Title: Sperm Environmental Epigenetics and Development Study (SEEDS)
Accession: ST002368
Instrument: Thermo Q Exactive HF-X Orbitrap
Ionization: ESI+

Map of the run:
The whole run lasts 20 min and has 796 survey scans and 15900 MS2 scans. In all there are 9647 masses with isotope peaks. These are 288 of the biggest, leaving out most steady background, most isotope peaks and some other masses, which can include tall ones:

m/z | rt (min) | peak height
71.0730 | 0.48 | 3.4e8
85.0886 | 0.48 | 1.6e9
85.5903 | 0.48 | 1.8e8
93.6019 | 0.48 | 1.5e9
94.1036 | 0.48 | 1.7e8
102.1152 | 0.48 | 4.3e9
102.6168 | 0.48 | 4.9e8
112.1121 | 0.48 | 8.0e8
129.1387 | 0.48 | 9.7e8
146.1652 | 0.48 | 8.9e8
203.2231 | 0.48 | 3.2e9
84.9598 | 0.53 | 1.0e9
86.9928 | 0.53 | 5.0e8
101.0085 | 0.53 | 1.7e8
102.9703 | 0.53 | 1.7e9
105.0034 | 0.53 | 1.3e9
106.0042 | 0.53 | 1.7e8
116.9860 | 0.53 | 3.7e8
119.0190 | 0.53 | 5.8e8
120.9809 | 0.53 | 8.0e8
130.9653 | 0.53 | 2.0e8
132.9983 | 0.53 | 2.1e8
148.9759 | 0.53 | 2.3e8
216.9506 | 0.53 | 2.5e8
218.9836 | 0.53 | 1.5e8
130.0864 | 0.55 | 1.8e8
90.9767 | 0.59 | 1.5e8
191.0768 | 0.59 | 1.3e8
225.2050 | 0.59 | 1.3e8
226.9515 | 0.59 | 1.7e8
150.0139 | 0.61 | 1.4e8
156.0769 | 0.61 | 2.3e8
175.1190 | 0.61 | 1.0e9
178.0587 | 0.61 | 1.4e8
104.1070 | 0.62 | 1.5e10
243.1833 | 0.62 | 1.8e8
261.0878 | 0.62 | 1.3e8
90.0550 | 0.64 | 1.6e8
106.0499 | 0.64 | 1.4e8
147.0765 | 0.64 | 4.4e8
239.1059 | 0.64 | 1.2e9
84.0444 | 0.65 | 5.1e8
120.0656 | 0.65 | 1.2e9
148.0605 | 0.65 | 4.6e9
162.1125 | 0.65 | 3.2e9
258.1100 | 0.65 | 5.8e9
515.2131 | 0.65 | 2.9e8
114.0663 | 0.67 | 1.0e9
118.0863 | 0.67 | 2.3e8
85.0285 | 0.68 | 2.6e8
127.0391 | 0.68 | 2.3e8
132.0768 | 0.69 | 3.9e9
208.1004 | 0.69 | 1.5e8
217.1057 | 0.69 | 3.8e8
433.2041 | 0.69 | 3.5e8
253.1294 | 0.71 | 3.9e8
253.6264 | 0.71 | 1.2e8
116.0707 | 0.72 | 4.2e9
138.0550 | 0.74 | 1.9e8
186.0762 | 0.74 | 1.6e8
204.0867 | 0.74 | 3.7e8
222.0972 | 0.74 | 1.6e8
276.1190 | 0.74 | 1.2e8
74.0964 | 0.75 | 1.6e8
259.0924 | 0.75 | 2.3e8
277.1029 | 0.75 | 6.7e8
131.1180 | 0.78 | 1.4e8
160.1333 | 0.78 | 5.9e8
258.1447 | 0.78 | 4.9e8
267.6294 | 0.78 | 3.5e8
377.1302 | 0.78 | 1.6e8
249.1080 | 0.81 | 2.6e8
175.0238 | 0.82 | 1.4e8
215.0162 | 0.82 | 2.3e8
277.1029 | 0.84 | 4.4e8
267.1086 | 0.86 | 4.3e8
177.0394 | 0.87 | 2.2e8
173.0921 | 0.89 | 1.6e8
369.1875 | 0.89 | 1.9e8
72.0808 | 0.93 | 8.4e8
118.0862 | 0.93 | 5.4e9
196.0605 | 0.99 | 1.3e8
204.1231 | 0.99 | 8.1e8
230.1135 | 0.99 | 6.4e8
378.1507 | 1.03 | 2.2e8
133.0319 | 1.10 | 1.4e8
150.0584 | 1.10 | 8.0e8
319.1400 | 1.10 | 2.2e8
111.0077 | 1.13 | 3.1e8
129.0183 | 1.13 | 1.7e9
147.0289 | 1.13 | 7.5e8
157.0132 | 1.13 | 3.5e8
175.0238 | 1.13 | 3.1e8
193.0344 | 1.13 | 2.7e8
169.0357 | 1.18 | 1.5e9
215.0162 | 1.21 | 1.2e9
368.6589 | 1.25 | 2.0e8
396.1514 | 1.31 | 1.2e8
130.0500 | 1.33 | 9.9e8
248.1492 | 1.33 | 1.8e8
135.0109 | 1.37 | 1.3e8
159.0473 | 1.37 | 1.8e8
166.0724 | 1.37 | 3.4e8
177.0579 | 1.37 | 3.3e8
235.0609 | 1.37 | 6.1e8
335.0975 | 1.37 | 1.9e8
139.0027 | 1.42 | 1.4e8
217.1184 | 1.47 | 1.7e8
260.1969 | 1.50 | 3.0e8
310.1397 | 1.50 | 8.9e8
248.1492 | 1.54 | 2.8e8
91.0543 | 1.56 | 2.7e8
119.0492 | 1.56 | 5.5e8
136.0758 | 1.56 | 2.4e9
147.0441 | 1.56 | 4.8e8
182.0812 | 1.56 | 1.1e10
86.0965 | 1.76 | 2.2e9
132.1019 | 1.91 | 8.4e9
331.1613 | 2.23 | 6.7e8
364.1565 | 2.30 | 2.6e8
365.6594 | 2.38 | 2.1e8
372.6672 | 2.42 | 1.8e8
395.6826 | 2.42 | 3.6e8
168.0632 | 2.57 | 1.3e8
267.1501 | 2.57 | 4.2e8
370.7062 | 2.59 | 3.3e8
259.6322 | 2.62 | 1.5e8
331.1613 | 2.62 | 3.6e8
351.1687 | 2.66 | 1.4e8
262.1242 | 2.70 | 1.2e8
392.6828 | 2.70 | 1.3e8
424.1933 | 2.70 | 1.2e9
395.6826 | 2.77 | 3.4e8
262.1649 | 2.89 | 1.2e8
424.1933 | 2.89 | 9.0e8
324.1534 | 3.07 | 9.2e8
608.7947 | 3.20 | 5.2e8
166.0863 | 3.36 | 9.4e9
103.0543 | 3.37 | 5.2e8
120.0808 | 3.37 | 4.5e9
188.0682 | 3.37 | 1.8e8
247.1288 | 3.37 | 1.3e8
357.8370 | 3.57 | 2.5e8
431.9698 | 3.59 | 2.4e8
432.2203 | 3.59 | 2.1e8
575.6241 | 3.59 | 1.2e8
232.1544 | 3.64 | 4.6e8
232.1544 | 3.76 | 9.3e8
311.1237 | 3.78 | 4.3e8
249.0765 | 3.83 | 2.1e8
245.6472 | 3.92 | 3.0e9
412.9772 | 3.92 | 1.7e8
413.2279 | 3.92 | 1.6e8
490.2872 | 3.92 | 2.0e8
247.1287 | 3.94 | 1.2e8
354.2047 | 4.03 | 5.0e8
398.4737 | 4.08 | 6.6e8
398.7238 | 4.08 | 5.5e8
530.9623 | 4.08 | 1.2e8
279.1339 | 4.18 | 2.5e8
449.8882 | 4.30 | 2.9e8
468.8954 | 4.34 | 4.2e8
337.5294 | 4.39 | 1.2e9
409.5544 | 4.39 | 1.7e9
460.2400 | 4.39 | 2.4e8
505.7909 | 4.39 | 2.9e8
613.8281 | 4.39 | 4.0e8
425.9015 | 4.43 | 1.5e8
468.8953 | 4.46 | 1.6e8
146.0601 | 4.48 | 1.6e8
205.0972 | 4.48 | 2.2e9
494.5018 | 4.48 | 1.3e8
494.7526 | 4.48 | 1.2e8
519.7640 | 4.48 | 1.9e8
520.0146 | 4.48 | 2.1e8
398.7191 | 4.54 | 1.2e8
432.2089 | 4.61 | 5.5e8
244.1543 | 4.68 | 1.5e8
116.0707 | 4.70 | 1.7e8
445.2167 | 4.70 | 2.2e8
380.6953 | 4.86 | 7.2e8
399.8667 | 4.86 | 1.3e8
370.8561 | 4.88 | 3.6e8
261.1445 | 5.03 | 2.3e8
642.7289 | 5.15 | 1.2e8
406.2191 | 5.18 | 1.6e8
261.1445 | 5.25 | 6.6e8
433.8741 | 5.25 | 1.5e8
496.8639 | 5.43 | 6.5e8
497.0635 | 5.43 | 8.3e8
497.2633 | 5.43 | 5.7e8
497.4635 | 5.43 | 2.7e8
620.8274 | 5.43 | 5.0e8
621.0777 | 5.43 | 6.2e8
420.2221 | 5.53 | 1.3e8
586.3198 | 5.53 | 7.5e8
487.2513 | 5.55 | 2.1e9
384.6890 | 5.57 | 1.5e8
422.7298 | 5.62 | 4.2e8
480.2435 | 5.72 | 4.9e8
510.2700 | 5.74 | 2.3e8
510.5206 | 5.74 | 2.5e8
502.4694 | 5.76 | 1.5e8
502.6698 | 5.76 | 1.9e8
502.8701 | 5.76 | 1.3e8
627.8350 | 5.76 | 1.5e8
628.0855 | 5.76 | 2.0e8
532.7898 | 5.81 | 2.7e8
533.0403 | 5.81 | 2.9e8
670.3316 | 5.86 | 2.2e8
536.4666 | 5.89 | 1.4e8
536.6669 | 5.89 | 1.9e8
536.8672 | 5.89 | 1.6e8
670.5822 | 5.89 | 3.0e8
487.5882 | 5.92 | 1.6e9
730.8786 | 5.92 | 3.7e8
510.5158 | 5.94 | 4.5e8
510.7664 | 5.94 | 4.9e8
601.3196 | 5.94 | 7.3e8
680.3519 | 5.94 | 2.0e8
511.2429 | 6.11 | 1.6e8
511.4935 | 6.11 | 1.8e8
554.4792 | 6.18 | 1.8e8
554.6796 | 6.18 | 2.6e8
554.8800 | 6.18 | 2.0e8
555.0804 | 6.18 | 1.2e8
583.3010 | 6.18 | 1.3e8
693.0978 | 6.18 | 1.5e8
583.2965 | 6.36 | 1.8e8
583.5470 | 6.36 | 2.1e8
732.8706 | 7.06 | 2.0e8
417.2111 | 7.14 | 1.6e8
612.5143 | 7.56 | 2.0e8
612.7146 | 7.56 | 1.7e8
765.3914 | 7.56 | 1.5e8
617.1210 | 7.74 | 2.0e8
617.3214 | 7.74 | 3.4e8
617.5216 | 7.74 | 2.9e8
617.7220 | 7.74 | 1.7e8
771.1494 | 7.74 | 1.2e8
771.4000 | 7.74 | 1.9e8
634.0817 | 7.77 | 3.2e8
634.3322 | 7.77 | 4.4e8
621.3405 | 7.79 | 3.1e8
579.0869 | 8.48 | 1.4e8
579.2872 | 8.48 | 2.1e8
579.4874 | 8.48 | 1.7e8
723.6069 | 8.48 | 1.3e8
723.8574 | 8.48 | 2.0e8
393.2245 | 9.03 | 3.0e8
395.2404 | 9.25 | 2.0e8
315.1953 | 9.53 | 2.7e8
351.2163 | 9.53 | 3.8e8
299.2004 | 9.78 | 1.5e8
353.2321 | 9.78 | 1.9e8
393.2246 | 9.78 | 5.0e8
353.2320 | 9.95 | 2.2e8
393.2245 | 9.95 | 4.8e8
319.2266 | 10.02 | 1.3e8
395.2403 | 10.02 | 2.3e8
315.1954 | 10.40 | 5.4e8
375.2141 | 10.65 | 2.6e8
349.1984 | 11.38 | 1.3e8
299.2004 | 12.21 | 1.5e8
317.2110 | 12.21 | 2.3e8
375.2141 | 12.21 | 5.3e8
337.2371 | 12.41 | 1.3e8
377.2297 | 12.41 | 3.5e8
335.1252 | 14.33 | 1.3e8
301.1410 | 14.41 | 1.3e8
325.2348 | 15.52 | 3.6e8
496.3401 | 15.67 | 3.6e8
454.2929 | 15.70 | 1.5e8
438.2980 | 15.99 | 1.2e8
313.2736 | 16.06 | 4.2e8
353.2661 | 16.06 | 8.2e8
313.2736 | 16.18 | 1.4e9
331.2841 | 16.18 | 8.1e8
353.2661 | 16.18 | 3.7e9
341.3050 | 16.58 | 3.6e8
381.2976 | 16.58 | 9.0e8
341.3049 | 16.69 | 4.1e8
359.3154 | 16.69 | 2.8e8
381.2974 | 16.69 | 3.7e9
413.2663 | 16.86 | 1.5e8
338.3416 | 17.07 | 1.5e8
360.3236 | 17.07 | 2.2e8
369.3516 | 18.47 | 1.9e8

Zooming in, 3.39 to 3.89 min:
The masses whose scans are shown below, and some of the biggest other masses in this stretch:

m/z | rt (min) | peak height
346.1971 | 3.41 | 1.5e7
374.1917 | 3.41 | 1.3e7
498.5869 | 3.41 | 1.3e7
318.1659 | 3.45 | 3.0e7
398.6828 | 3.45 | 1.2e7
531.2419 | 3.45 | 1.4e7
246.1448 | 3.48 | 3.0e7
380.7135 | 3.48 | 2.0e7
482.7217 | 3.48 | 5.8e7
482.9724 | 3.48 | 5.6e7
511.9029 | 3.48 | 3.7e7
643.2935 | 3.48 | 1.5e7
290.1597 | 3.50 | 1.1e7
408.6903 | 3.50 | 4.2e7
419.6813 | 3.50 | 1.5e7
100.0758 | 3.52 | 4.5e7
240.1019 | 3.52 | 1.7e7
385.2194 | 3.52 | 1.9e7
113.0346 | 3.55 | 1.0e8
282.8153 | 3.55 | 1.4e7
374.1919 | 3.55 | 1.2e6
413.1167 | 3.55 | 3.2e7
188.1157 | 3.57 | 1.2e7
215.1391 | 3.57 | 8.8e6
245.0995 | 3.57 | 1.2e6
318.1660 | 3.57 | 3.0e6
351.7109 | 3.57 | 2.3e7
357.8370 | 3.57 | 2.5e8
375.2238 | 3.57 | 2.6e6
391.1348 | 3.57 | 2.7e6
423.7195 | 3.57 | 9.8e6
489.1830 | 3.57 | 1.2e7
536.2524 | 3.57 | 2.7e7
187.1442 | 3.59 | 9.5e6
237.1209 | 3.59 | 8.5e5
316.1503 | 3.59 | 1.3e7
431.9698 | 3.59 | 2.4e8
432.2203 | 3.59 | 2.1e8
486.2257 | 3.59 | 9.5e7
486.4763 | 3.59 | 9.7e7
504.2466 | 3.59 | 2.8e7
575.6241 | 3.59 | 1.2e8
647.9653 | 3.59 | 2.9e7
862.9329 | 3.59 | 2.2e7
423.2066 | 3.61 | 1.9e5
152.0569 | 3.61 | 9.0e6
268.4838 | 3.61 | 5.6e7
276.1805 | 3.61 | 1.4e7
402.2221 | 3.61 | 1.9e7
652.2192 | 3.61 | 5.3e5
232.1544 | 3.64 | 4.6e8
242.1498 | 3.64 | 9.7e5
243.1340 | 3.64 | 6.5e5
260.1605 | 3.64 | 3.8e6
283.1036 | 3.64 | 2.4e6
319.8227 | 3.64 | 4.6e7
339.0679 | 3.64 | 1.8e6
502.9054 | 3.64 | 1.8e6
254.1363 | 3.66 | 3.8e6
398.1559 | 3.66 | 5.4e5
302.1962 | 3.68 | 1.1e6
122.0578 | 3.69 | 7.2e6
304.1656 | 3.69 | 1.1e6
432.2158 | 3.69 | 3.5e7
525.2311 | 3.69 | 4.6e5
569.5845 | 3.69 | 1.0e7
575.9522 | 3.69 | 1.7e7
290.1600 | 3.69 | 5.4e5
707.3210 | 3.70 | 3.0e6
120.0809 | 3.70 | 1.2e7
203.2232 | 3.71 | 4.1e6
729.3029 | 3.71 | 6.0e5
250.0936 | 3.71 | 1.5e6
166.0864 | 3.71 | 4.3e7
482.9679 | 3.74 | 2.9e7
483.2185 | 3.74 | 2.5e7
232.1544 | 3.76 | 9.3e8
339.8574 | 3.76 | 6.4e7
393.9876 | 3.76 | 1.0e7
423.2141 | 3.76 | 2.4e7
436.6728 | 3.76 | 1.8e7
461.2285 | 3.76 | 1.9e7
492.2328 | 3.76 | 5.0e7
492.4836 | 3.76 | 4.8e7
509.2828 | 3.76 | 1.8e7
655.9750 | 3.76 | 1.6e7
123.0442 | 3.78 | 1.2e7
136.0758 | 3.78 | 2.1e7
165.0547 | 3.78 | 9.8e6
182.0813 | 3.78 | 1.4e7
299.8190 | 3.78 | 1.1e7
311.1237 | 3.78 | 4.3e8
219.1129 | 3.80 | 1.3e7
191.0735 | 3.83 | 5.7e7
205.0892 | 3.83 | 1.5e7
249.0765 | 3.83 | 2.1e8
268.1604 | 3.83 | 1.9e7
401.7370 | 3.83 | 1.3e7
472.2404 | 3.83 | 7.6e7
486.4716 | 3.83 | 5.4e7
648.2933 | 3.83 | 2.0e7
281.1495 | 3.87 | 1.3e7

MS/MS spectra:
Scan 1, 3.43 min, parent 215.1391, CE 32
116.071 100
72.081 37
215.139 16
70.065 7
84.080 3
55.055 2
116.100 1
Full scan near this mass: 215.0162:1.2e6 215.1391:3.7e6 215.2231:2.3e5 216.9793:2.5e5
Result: Neutral formula C10H18N2O3 ([M+H]+); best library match Valylproline, SMILES CC(C)C(N)C(=O)N1CCCC1C(=O)O. Regioisomers cannot be ruled out by MS2.
Peak formulas, by exact mass:
- 215.139 precursor
- 116.071 C5H10NO2+ (*N1CCCC1C(=O)O)
- 84.080 C5H10N+
- 72.081 C4H10N+ valine immonium
- 70.065 C4H8N+ pyrrolinium (proline/pyrrolidine immonium)
- 55.055 C4H7+

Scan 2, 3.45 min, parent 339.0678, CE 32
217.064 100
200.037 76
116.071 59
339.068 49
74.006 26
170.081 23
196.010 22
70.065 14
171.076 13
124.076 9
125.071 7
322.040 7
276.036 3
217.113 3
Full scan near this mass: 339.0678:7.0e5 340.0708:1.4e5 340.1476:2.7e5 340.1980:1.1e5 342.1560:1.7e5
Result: Likely formula C11H18N2O6S2 ([M+H]+, ion C11H19N2O6S2+). (p = 0.99).
Peak formulas, by exact mass:
- 339.068 precursor
- 217.064 C8H13N2O3S+
- 200.037 C8H10NO3S+
- 196.010 C5H10NO3S2+
- 171.076 C7H11N2O3+
- 170.081 C8H12NO3+
- 125.071 C6H9N2O+
- 124.076 C7H10NO+
- 116.071 C5H10NO2+
- 74.006 C2H4NS+
- 70.065 C4H8N+
Chance of each structure for C11H18N2O6S2 [M+H]+:
- NC(CSSCC(O)C(=O)O)C(=O)N1CCCC1C(=O)O (in silico) (0.16)
- not listed (0.84)

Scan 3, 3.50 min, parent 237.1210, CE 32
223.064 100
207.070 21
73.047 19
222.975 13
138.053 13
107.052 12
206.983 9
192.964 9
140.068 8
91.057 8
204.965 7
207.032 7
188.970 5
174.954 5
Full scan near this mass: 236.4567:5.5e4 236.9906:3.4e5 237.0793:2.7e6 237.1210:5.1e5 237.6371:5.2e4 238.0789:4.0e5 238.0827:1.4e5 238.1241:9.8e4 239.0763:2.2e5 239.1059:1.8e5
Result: Appears at about the same time as scan 1, and together they fit one molecule, C10H18N2O3, as [M+H]+ there and [M+Na]+ here. That would make the ion C10H18N2NaO3+.

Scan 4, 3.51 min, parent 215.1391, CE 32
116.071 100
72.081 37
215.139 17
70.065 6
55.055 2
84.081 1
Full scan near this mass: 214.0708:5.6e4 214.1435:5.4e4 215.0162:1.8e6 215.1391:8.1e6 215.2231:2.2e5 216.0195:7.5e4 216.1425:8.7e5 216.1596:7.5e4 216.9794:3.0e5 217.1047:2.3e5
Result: C10H18N2O3, seen as [M+H]+. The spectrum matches Valylproline, CC(C)C(N)C(=O)N1CCCC1C(=O)O (MSI level 2).
Peak formulas, by exact mass:
- 215.139 precursor
- 116.071 C5H10NO2+ (*N1CCCC1C(=O)O)
- 84.081 C5H10N+
- 72.081 C4H10N+ valine immonium
- 70.065 C4H8N+ pyrrolinium (proline/pyrrolidine immonium)
- 55.055 C4H7+

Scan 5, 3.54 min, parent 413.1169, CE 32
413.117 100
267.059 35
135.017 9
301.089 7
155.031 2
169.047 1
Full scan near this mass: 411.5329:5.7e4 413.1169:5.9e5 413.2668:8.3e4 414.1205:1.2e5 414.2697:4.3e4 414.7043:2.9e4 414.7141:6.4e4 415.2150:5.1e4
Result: Likely formula C15H22N2O10 ([M+Na]+, ion C15H22N2NaO10+). (p = 0.99).
Peak formulas, by exact mass:
- 413.117 precursor
- 267.059 C9H12N2NaO6+
- 155.031 C5H8NaO4+
- 135.017 C4H4N2NaO2+

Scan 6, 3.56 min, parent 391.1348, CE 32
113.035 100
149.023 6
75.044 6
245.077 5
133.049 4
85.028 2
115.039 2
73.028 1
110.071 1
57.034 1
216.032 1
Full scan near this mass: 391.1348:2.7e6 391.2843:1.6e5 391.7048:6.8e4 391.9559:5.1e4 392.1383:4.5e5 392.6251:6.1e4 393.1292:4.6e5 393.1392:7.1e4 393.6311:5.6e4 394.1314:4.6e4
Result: Elutes with scan 5, and the two masses fit one molecule, C15H22N2O10, as [M+Na]+ there and [M+H]+ here. The ion is then C15H23N2O10+.
Peak formulas, by exact mass:
- 245.077 C9H13N2O6+
- 149.023 C8H5O3+
- 133.049 C5H9O4+
- 113.035 C4H5N2O2+
- 75.044 C3H7O2+

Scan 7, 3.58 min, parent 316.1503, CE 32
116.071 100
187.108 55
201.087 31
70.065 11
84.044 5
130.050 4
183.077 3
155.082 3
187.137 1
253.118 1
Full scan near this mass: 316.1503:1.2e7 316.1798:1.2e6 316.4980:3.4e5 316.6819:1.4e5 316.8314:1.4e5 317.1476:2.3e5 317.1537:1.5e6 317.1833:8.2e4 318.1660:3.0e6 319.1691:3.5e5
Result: Likely formula C13H21N3O6 ([M+H]+, ion C13H22N3O6+). (p = 1.00). Likely class: Carboxylic acids and derivatives.
Peak formulas, by exact mass:
- 201.087 C8H13N2O4+
- 187.108 C8H15N2O3+
- 130.050 C5H8NO3+
- 116.071 C5H10NO2+
- 84.044 C4H6NO+
- 70.065 C4H8N+
Chance of each structure for C13H21N3O6 [M+H]+:
- CC(NC(=O)CCC(N)C(=O)O)C(=O)N1CCCC1C(=O)O (in silico) (0.21)
- Glu-Ala-Pro, CC(NC(=O)C(N)CCC(=O)O)C(=O)N1CCCC1C(=O)O (0.06)
- not listed (0.73)

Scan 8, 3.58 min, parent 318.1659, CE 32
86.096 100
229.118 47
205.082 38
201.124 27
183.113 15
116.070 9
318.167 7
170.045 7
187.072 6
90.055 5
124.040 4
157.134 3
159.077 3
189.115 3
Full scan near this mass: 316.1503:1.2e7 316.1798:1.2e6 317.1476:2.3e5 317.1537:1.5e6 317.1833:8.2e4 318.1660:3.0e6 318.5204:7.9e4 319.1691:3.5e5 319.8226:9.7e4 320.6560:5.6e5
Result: Tentatively Ile-Asp-Ala, CCC(C)C(N)C(=O)NC(CC(=O)O)C(=O)NC(C)C(=O)O or a related isomer (C13H23N3O6, [M+H]+). (p = 0.52).
Peak formulas, by exact mass:
- 318.167 precursor
- 229.118 C10H17N2O4+ (C3H7NO2 lost)
- 205.082 C7H13N2O5+
- 201.124 C9H17N2O3+
- 187.072 C7H11N2O4+
- 183.113 C9H15N2O2+
- 170.045 C7H8NO4+
- 124.040 C6H6NO2+
- 116.070 C5H10NO2+
- 90.055 C3H8NO2+
- 86.096 C5H12N+
Chance of each structure for C13H23N3O6 [M+H]+:
- Ile-Asp-Ala, CCC(C)C(N)C(=O)NC(CC(=O)O)C(=O)NC(C)C(=O)O (0.34)
- Leu-Asp-Ala, CC(C)CC(N)C(=O)NC(CC(=O)O)C(=O)NC(C)C(=O)O (0.09)
- not listed (0.57)

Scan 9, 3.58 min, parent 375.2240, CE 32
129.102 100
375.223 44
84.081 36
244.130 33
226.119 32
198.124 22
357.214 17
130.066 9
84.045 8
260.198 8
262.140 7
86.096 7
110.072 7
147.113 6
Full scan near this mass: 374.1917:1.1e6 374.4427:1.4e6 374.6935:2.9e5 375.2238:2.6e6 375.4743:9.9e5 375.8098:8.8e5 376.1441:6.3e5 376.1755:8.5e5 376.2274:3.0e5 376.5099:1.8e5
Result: Likely formula C16H30N4O6 ([M+H]+, ion C16H31N4O6+). (p = 0.96).
Peak formulas, by exact mass:
- 375.223 precursor
- 357.214 C16H29N4O5+ (H2O lost)
- 262.140 C10H20N3O5+
- 244.130 C10H18N3O4+
- 226.119 C10H16N3O3+
- 198.124 C9H16N3O2+
- 147.113 C6H15N2O2+
- 130.066 C9H8N+
- 129.102 C6H13N2O+
- 110.072 C5H8N3+
- 86.096 C5H12N+
- 84.081 C5H10N+
- 84.045 C4H6NO+

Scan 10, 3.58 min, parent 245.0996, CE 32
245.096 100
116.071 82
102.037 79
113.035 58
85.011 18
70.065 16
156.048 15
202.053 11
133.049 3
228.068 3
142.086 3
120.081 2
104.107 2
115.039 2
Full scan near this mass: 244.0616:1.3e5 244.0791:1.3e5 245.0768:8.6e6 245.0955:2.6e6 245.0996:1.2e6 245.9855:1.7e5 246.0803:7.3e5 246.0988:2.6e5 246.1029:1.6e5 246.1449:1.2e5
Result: Fragments with one fitting formula: 116.071 C5H10NO2+, 113.035 C4H5N2O2+, 70.065 C4H8N+. Often a marker: 70.065 (proline immonium); isomers are possible. The spectrum may be mixed.

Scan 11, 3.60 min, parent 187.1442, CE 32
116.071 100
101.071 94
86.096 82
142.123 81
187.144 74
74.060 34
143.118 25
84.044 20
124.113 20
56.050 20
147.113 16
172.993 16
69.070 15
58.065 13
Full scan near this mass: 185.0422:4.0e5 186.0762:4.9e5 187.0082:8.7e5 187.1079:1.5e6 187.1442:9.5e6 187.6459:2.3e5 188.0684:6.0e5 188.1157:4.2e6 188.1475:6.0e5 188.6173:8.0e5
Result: The ion is C9H19N2O2+. (p = 1.00).
Peak formulas, by exact mass:
- 187.144 precursor
- 147.113 C6H15N2O2+ (C3H4 lost)
- 143.118 C7H15N2O+ (C2H4O lost)
- 142.123 C8H16NO+ (CH3NO lost)
- 124.113 C8H14N+ (CH5NO2 lost)
- 116.071 C5H10NO2+ (C4H9N lost)
- 101.071 C4H9N2O+ (C5H10O lost)
- 86.096 C5H12N+
- 84.044 C4H6NO+
- 74.060 C3H8NO+
- 69.070 C5H9+
- 58.065 C3H8N+
- 56.050 C3H6N+

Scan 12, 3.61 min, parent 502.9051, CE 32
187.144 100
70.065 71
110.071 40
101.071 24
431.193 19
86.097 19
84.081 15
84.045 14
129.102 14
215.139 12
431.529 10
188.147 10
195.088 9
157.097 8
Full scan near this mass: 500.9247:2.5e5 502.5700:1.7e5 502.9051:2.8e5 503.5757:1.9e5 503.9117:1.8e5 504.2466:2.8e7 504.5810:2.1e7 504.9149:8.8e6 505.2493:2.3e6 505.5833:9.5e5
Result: Fragments with one fitting formula: 129.102 C6H13N2O+, 110.071 C5H8N3+, 101.071 C4H9N2O+, 86.097 C5H12N+, 84.081 C5H10N+, 84.045 C4H6NO+, 70.065 C4H8N+. Often a marker: 110.071 (histidine immonium), 86.097 (leucine or isoleucine immonium), 84.081 (lysine or pipecolate immonium); isomers are possible. The spectrum may be mixed.

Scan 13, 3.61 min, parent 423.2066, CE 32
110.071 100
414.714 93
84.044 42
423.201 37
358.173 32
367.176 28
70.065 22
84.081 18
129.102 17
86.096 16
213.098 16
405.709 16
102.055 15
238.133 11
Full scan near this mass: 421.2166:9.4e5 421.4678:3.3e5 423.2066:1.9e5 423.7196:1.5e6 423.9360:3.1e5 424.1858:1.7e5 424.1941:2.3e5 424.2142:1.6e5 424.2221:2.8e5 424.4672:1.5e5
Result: Fragments with one fitting formula: 129.102 C6H13N2O+, 110.071 C5H8N3+, 102.055 C4H8NO2+, 86.096 C5H12N+, 84.081 C5H10N+, 84.044 C4H6NO+, 70.065 C4H8N+. Often a marker: 110.071 (histidine immonium), 86.096 (leucine or isoleucine immonium), 84.081 (lysine or pipecolate immonium); isomers are possible. The spectrum may be mixed.

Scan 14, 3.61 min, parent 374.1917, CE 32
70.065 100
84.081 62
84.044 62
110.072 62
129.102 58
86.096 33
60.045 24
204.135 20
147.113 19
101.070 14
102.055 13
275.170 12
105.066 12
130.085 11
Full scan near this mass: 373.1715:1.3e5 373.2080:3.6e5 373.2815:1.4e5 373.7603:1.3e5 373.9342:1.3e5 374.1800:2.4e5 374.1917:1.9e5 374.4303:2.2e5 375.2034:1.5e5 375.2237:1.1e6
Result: Fragments with one fitting formula: 147.113 C6H15N2O2+, 129.102 C6H13N2O+, 110.072 C5H8N3+, 105.066 C3H9N2O2+, 102.055 C4H8NO2+, 101.070 C4H9N2O+, 86.096 C5H12N+, 84.081 C5H10N+, 84.044 C4H6NO+, 70.065 C4H8N+, 60.045 C2H6NO+. Often a marker: 110.072 (histidine immonium), 86.096 (leucine or isoleucine immonium), 84.081 (lysine or pipecolate immonium); isomers are possible. The spectrum may be mixed.

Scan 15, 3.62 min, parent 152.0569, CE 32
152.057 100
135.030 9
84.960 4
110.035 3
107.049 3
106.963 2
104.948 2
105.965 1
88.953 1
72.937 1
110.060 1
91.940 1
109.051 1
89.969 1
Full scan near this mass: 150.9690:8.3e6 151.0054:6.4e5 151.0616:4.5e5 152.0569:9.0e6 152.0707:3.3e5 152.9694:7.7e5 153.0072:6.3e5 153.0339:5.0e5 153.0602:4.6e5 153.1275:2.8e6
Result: The ion is C5H6N5O+.

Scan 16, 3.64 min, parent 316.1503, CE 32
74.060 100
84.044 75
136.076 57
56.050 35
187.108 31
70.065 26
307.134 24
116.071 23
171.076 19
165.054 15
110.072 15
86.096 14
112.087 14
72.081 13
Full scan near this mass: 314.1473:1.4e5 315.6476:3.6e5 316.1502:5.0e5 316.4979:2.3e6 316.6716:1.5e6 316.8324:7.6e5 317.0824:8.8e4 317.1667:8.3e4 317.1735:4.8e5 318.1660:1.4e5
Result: Tentative composition C13H22N3O6+. (p = 0.78) The spectrum may be mixed.
Peak formulas, by exact mass:
- 187.108 C8H15N2O3+
- 171.076 C7H11N2O3+
- 136.076 C8H10NO+
- 116.071 C5H10NO2+
- 112.087 C5H10N3+
- 86.096 C5H12N+
- 84.044 C4H6NO+
- 74.060 C3H8NO+
- 72.081 C4H10N+
- 70.065 C4H8N+
- 56.050 C3H6N+

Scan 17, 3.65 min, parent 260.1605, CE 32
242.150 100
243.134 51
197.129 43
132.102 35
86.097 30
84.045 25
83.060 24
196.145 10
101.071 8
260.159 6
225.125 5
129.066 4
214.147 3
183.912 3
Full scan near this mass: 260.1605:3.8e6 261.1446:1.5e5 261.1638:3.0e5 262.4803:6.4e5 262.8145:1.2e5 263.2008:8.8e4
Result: Likely formula C11H21N3O4 ([M+H]+, ion C11H22N3O4+). (p = 0.98).
Peak formulas, by exact mass:
- 260.159 precursor
- 243.134 C11H19N2O4+ (NH3 lost)
- 242.150 C11H20N3O3+ (H2O lost)
- 197.129 C10H17N2O2+ (CH5NO2 lost)
- 196.145 C10H18N3O+ (CH2O2 + H2O lost)
- 132.102 C6H14NO2+
- 101.071 C4H9N2O+
- 86.097 C5H12N+
- 84.045 C4H6NO+
- 83.060 C4H7N2+
Chance of each structure for C11H21N3O4 [M+H]+:
- Gln-Ile, CCC(C)C(NC(=O)C(N)CCC(N)=O)C(=O)O (0.10)
- Gln-Leu, CC(C)CC(NC(=O)C(N)CCC(N)=O)C(=O)O (0.06)
- not listed (0.84)

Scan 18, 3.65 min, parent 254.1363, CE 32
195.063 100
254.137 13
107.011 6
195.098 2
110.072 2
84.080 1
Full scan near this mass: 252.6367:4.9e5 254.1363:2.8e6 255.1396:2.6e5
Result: The ion is C11H21NNaO4+. (p = 0.98).
Peak formulas, by exact mass:
- 254.137 precursor
- 195.063 C8H12NaO4+ (C3H9N lost)
- 107.011 C4H4NaO2+

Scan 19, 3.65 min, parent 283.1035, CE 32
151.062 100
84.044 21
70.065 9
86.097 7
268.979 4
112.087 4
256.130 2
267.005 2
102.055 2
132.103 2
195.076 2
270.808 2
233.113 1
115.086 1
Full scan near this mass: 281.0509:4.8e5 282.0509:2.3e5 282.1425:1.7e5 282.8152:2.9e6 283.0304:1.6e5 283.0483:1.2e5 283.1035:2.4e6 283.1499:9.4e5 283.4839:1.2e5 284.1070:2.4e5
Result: Likely formula C11H14N4O5 ([M+H]+, ion C11H15N4O5+). (p = 0.70) The spectrum may be mixed.
Peak formulas, by exact mass:
- 151.062 C6H7N4O+
- 86.097 C5H12N+
- 84.044 C4H6NO+
- 70.065 C4H8N+

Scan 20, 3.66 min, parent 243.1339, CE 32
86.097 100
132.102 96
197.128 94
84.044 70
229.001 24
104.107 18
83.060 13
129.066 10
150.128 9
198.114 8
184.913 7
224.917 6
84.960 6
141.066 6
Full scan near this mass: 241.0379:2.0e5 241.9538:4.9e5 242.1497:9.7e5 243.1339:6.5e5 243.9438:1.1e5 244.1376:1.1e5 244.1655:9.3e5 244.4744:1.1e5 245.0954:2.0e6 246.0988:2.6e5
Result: Appears at about the same time as scan 17, and the two masses fit one molecule, C11H21N3O4, as [M+H]+ there and [M+H-NH3]+ here. That would make the ion C11H19N2O4+.
Peak formulas, by exact mass:
- 197.128 C10H17N2O2+ (CH2O2 lost)
- 150.128 C10H16N+ (CH3NO4 lost)
- 141.066 C6H9N2O2+
- 132.102 C6H14NO2+
- 129.066 C5H9N2O2+
- 104.107 C5H14NO+
- 86.097 C5H12N+
- 84.044 C4H6NO+
- 83.060 C4H7N2+
Chance of each structure for C11H18N2O4 [M+H]+:
- 3-(5-butan-2-yl-3,6-dioxopiperazin-2-yl)propanoic acid, CCC(C)C1NC(=O)C(CCC(=O)O)NC1=O (0.04)
- PyroglutamylIsoleucine, CCC(C)C(NC(=O)C1CCC(=O)N1)C(=O)O (0.04)
- Pyroglutamylleucine, CC(C)CC(NC(=O)C1CCC(=O)N1)C(=O)O (0.04)
- not listed (0.88)

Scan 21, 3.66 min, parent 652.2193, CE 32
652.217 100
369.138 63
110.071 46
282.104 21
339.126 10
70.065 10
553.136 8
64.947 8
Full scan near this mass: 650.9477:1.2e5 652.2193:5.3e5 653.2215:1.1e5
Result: Fragments with one fitting formula: 110.071 C5H8N3+, 70.065 C4H8N+. Often a marker: 110.071 (histidine immonium), 70.065 (proline immonium); isomers are possible.

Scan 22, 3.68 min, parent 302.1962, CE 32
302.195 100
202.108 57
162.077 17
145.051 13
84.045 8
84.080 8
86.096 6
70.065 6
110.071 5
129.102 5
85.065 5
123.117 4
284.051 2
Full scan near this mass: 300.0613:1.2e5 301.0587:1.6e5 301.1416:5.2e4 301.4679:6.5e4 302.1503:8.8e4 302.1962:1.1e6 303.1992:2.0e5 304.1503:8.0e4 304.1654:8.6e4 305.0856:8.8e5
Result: Likely CC1(C)CC(O)CC(C)(C)N1CCOC(=O)CCC(=O)O (C15H27NO5, [M+H]+). (p = 0.71).
Peak formulas, by exact mass:
- 302.195 precursor
- 202.108 C9H16NO4+
- 162.077 C6H12NO4+
- 145.051 C6H9O4+ (*CCOC(=O)CCC(=O)O)
- 123.117 C9H15+
- 86.096 C5H12N+
- 85.065 C5H9O+
- 84.080 C5H10N+ tetrahydropyridinium (piperidine type)
- 84.045 C4H6NO+
- 70.065 C4H8N+
Chance of each structure for C15H27NO5 [M+H]+:
- CC1(C)CC(O)CC(C)(C)N1CCOC(=O)CCC(=O)O (0.71)
- not listed (0.29)

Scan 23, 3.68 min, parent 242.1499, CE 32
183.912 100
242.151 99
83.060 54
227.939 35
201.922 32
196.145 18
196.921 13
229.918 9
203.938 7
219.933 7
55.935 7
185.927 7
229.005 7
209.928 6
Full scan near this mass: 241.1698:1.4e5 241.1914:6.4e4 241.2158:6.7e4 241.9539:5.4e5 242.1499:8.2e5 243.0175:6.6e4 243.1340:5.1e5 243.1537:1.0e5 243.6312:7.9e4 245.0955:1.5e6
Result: Elutes with scan 17, and the two masses fit one molecule, C11H21N3O4, as [M+H]+ there and [M+H-H2O]+ here. The ion is then C11H20N3O3+.

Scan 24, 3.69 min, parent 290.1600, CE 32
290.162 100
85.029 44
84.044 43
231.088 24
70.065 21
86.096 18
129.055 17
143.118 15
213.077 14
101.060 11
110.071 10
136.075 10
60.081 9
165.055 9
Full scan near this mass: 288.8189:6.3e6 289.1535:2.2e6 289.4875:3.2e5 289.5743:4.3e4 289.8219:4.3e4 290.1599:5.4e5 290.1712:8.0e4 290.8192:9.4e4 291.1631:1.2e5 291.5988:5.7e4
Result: Fragments with one fitting formula: 143.118 C7H15N2O+, 129.055 C6H9O3+, 110.071 C5H8N3+, 101.060 C5H9O2+, 86.096 C5H12N+, 85.029 C4H5O2+, 84.044 C4H6NO+, 70.065 C4H8N+, 60.081 C3H10N+. Often a marker: 110.071 (histidine immonium), 86.096 (leucine or isoleucine immonium), 85.029 (the acylcarnitine marker); isomers are possible. The spectrum may be mixed.

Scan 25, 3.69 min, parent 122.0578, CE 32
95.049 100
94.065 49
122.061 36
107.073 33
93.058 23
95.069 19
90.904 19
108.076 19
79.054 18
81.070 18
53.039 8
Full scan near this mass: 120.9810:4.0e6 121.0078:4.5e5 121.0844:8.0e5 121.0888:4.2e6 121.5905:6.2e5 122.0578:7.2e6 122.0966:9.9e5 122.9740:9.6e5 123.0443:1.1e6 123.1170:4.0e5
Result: Fragments with one fitting formula: 94.065 C6H8N+, 53.039 C4H5+.

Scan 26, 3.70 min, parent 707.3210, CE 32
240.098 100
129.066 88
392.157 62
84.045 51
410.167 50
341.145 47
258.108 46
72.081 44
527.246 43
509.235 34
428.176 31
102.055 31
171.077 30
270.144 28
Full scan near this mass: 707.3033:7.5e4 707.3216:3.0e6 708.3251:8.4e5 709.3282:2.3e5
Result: Likely formula C27H46N8O14 ([M+H]+, ion C27H47N8O14+). (p = 0.94).
Peak formulas, by exact mass:
- 428.176 C16H30NO12+
- 270.144 C10H18N6O3+•
- 258.108 C10H16N3O5+
- 240.098 C10H14N3O4+
- 171.077 C7H11N2O3+
- 129.066 C5H9N2O2+
- 102.055 C4H8NO2+
- 84.045 C4H6NO+
- 72.081 C4H10N+

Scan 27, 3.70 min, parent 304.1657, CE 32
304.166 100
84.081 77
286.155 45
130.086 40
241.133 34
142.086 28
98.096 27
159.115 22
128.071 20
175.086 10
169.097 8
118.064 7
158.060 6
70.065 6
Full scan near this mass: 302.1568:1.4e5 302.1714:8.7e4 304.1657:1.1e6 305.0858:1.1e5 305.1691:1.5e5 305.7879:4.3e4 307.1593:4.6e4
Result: Likely formula C16H21N3O3 ([M+H]+, ion C16H22N3O3+). (p = 1.00).
Peak formulas, by exact mass:
- 304.166 precursor
- 286.155 C16H20N3O2+ (H2O lost)
- 241.133 C15H17N2O+ (CH5NO2 lost)
- 175.086 C10H11N2O+
- 169.097 C8H13N2O2+
- 158.060 C10H8NO+
- 142.086 C7H12NO2+
- 130.086 C6H12NO2+
- 128.071 C6H10NO2+
- 118.064 C8H8N+
- 98.096 C6H12N+
- 84.081 C5H10N+
- 70.065 C4H8N+
Chance of each structure for C16H21N3O3 [M+H]+:
- NC(CCCCNCC(=O)c1c[nH]c2ccccc12)C(=O)O (in silico) (0.16)
- not listed (0.84)

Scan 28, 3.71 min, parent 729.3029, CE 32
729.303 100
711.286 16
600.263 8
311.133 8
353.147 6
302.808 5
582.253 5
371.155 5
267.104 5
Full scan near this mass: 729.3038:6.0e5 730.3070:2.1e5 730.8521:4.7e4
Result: Likely formula C27H46N8O14 ([M+Na]+, ion C27H46N8NaO14+). This ion alone may not settle the call. (p = 0.87).
Peak formulas, by exact mass:
- 729.303 precursor
- 267.104 C6H15N6O6+

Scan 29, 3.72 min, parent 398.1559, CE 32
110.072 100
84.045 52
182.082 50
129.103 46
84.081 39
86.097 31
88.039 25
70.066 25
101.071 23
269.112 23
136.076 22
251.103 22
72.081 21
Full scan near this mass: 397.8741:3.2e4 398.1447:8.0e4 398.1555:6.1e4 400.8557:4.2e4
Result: Fragments with one fitting formula: 136.076 C8H10NO+, 110.072 C5H8N3+, 101.071 C4H9N2O+, 88.039 C3H6NO2+, 84.081 C5H10N+, 84.045 C4H6NO+, 72.081 C4H10N+, 70.066 C4H8N+. Often a marker: 136.076 (tyrosine immonium), 110.072 (histidine immonium), 84.081 (lysine or pipecolate immonium); isomers are possible. The spectrum may be mixed.

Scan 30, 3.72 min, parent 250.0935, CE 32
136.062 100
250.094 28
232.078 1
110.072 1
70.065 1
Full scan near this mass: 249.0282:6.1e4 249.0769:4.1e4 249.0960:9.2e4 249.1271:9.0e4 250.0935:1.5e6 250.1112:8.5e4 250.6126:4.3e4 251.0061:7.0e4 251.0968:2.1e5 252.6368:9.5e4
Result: The ion is C10H12N5O3+. (p = 1.00).
Peak formulas, by exact mass:
- 250.094 precursor
- 136.062 C5H6N5+

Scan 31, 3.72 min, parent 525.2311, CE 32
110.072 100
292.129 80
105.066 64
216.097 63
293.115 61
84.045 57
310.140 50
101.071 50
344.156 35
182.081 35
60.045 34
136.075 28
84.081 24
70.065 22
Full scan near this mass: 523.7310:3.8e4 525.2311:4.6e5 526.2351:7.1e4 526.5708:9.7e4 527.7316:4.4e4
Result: Likely formula C22H32N6O9 ([M+H]+, ion C22H33N6O9+). (p = 0.97). Likely class: Polypeptides.
Peak formulas, by exact mass:
- 344.156 C13H22N5O6+
- 310.140 C14H20N3O5+
- 292.129 C14H18N3O4+
- 216.097 C8H14N3O4+
- 182.081 C9H12NO3+
- 136.075 C8H10NO+
- 110.072 C5H8N3+
- 105.066 C3H9N2O2+
- 101.071 C4H9N2O+
- 84.081 C5H10N+
- 84.045 C4H6NO+
- 70.065 C4H8N+
- 60.045 C2H6NO+
Chance of each structure for C22H32N6O9 [M+H]+:
- NC(=O)CCC(NC(=O)C(N)CO)C(=O)NC(CCC(N)=O)C(=O)NC(Cc1ccc(O)cc1)C(=O)O (in silico) (0.21)
- not listed (0.79)

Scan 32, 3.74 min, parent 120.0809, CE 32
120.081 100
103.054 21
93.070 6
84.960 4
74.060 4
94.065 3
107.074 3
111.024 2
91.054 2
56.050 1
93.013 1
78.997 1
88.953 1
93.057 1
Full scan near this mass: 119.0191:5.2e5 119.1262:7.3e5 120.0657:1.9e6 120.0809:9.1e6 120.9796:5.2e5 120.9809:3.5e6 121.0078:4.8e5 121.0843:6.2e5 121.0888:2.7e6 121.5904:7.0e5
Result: The ion is C8H10N+. Possibly formed in the source. (p = 1.00).
Peak formulas, by exact mass:
- 120.081 precursor
- 103.054 C8H7+ (NH3 lost)
- 94.065 C6H8N+ (C2H2 lost)
- 93.070 C7H9+ (HCN lost)
- 91.054 C7H7+ (CH3N lost)
- 56.050 C3H6N+ (C5H4 lost)

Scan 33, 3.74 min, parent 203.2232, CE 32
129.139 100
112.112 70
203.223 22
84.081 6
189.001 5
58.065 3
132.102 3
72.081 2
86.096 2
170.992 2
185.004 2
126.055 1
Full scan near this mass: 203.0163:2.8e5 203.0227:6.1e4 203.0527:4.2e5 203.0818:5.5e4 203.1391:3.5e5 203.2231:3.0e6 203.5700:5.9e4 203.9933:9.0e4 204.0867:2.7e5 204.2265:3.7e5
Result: Neutral formula C10H26N4 ([M+H]+); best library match Spermine, SMILES NCCCNCCCCNCCCN.
Peak formulas, by exact mass:
- 203.223 precursor
- 129.139 C7H17N2+ (*CCCCNCCCN)
- 84.081 C5H10N+
- 72.081 C4H10N+
- 58.065 C3H8N+

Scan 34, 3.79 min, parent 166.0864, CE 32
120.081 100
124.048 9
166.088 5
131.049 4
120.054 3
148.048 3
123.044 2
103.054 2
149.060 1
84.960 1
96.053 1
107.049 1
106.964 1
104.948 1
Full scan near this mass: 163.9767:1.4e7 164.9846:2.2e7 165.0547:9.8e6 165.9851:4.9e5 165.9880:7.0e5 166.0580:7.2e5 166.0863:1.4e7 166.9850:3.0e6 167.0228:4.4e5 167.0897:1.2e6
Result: Neutral formula C9H11NO2 ([M+H]+); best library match Phenylalanine, SMILES NC(Cc1ccccc1)C(=O)O. Isomers are not excluded.
Peak formulas, by exact mass:
- 166.088 precursor
- 149.060 C9H9O2+ (NH3 lost)
- 131.049 C9H7O+ (H2O + NH3 lost)
- 120.081 C8H10N+ (CH2O2 lost)
- 107.049 C7H7O+ (C2H5NO lost)
- 103.054 C8H7+ (CH5NO2 lost)

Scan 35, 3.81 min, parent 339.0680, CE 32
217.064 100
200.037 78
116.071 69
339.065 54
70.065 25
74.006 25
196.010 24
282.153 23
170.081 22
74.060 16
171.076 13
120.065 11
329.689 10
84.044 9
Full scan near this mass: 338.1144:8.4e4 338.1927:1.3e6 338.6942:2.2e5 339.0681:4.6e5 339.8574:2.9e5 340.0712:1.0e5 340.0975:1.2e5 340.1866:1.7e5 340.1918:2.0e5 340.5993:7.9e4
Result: Tentative formulas, best first: C11H19N2O6S2+, score 0.24. Fragments with one fitting formula: 120.065 C4H10NO3+, 116.071 C5H10NO2+, 84.044 C4H6NO+, 74.060 C3H8NO+, 70.065 C4H8N+. Often a marker: 70.065 (proline immonium); isomers are possible.

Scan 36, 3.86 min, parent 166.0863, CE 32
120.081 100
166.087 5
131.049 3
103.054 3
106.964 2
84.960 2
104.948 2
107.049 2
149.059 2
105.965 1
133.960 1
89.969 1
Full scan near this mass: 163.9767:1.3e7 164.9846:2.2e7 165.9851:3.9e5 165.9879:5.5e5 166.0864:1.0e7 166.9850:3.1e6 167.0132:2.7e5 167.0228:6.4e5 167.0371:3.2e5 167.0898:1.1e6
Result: Level 2: Phenylalanine | C9H11NO2 | [M+H]+ | c1cccc(CC(N)C(=O)O)c1.
Peak formulas, by exact mass:
- 166.087 precursor
- 149.059 C9H9O2+ (NH3 lost)
- 131.049 C9H7O+ (H2O + NH3 lost)
- 120.081 C8H10N+ (CH2O2 lost)
- 107.049 C7H7O+ (C2H5NO lost)
- 103.054 C8H7+ (CH5NO2 lost)

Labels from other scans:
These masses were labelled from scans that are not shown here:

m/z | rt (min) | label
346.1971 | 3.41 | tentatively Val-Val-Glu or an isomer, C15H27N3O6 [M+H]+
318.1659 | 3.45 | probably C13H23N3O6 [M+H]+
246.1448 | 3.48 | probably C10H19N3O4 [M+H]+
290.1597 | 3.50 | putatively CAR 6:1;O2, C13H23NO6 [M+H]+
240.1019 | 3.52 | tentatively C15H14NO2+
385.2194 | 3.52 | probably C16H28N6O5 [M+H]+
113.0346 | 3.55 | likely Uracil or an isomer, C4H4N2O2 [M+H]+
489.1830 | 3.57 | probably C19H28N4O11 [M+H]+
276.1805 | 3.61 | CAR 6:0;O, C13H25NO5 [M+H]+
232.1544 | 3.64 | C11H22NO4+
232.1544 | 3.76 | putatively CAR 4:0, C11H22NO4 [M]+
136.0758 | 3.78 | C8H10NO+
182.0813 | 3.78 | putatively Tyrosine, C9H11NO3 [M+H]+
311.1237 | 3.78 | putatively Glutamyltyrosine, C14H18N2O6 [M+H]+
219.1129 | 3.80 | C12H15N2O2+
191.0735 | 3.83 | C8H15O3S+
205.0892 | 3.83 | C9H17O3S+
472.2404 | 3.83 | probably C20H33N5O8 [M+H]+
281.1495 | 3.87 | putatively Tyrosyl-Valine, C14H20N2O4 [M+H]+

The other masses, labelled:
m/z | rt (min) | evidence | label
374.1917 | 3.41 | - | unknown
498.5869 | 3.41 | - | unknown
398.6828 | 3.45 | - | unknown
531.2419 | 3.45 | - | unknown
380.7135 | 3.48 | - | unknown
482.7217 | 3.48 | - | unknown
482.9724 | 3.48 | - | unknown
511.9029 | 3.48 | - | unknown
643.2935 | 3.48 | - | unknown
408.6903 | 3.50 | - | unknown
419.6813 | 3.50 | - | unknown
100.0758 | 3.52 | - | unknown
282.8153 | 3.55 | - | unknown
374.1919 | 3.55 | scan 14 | unknown
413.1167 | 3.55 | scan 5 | probably C15H22N2O10 [M+Na]+
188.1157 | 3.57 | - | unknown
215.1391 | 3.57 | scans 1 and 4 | putatively Valylproline, C10H18N2O3 [M+H]+
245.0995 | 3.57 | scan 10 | unknown
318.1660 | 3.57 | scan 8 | tentatively Ile-Asp-Ala or an isomer, C13H23N3O6 [M+H]+
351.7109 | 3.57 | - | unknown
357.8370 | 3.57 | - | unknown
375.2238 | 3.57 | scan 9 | probably C16H30N4O6 [M+H]+
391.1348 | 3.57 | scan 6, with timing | probably [M+H]+ of the molecule that gives 413.1167 (C15H22N2O10)
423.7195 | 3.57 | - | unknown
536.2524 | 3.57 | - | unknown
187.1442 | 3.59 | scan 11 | C9H19N2O2+
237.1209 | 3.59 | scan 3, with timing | probably [M+Na]+ of the molecule that gives 215.1391 (putatively Valylproline)
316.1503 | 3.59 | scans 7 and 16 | probably C13H21N3O6 [M+H]+
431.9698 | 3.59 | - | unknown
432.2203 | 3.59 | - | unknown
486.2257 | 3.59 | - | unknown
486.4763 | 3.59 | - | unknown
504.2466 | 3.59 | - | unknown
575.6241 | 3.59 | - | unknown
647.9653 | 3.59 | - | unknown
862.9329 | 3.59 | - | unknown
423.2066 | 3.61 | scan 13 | unknown
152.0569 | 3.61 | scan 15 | probably C5H6N5O+
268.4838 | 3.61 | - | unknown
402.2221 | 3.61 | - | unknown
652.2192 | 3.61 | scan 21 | unknown
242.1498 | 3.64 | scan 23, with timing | probably [M+H-H2O]+ of the molecule that gives 260.1605 (C11H21N3O4)
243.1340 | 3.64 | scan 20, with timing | probably [M+H-NH3]+ of the molecule that gives 260.1605 (C11H21N3O4)
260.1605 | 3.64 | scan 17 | probably C11H21N3O4 [M+H]+
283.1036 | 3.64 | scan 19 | probably C11H14N4O5 [M+H]+ (the spectrum may be mixed)
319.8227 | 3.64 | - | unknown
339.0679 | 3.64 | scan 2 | probably C11H18N2O6S2 [M+H]+
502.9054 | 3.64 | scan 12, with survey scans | probably an isotope peak of 502.5711
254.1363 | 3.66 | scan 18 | C11H21NNaO4+
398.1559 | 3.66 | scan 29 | unknown
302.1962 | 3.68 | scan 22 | likely CC1(C)CC(O)CC(C)(C)N1CCOC(=O)CCC(=O)O, C15H27NO5 [M+H]+, usually a lab contaminant
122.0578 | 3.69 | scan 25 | unknown
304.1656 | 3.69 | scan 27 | probably C16H21N3O3 [M+H]+
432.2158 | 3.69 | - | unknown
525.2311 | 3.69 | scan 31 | probably C22H32N6O9 [M+H]+
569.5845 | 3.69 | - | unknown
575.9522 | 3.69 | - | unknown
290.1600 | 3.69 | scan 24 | unknown
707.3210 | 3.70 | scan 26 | probably C27H46N8O14 [M+H]+
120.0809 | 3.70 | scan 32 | C8H10N+
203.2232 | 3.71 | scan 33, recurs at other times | putatively Spermine, C10H26N4 [M+H]+ (perhaps background, or a peak's tail)
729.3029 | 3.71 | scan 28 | probably C27H46N8O14 [M+Na]+
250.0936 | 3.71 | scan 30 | C10H12N5O3+
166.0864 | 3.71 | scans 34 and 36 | putatively Phenylalanine, C9H11NO2 [M+H]+
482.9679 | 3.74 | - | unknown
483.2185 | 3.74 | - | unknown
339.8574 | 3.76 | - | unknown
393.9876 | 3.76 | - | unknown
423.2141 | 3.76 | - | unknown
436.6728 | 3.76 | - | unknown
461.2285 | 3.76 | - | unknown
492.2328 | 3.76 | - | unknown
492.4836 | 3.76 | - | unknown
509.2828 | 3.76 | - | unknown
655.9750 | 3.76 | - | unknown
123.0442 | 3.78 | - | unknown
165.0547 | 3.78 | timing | probably [M+H-NH3]+ of the molecule that gives 182.0813 (putatively Tyrosine)
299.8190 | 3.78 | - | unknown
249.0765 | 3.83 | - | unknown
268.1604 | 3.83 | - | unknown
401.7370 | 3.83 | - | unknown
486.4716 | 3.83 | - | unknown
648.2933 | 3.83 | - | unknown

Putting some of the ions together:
- At 3.55 min, 2 masses probably come from one molecule, C15H22N2O10: 413.1167 [M+Na]+ and 391.1348 [M+H]+.
- At 3.57 min, 2 masses probably come from one molecule, putatively Valylproline (C10H18N2O3): 215.1391 [M+H]+ and 237.1209 [M+Na]+.
- At 3.64 min, 3 masses probably come from one molecule, C11H21N3O4: 260.1605 [M+H]+, 242.1498 [M+H-H2O]+ and 243.1340 [M+H-NH3]+.
- At 3.78 min, 2 masses probably come from one molecule, putatively Tyrosine (C9H11NO3): 182.0813 [M+H]+ and 165.0547 [M+H-NH3]+.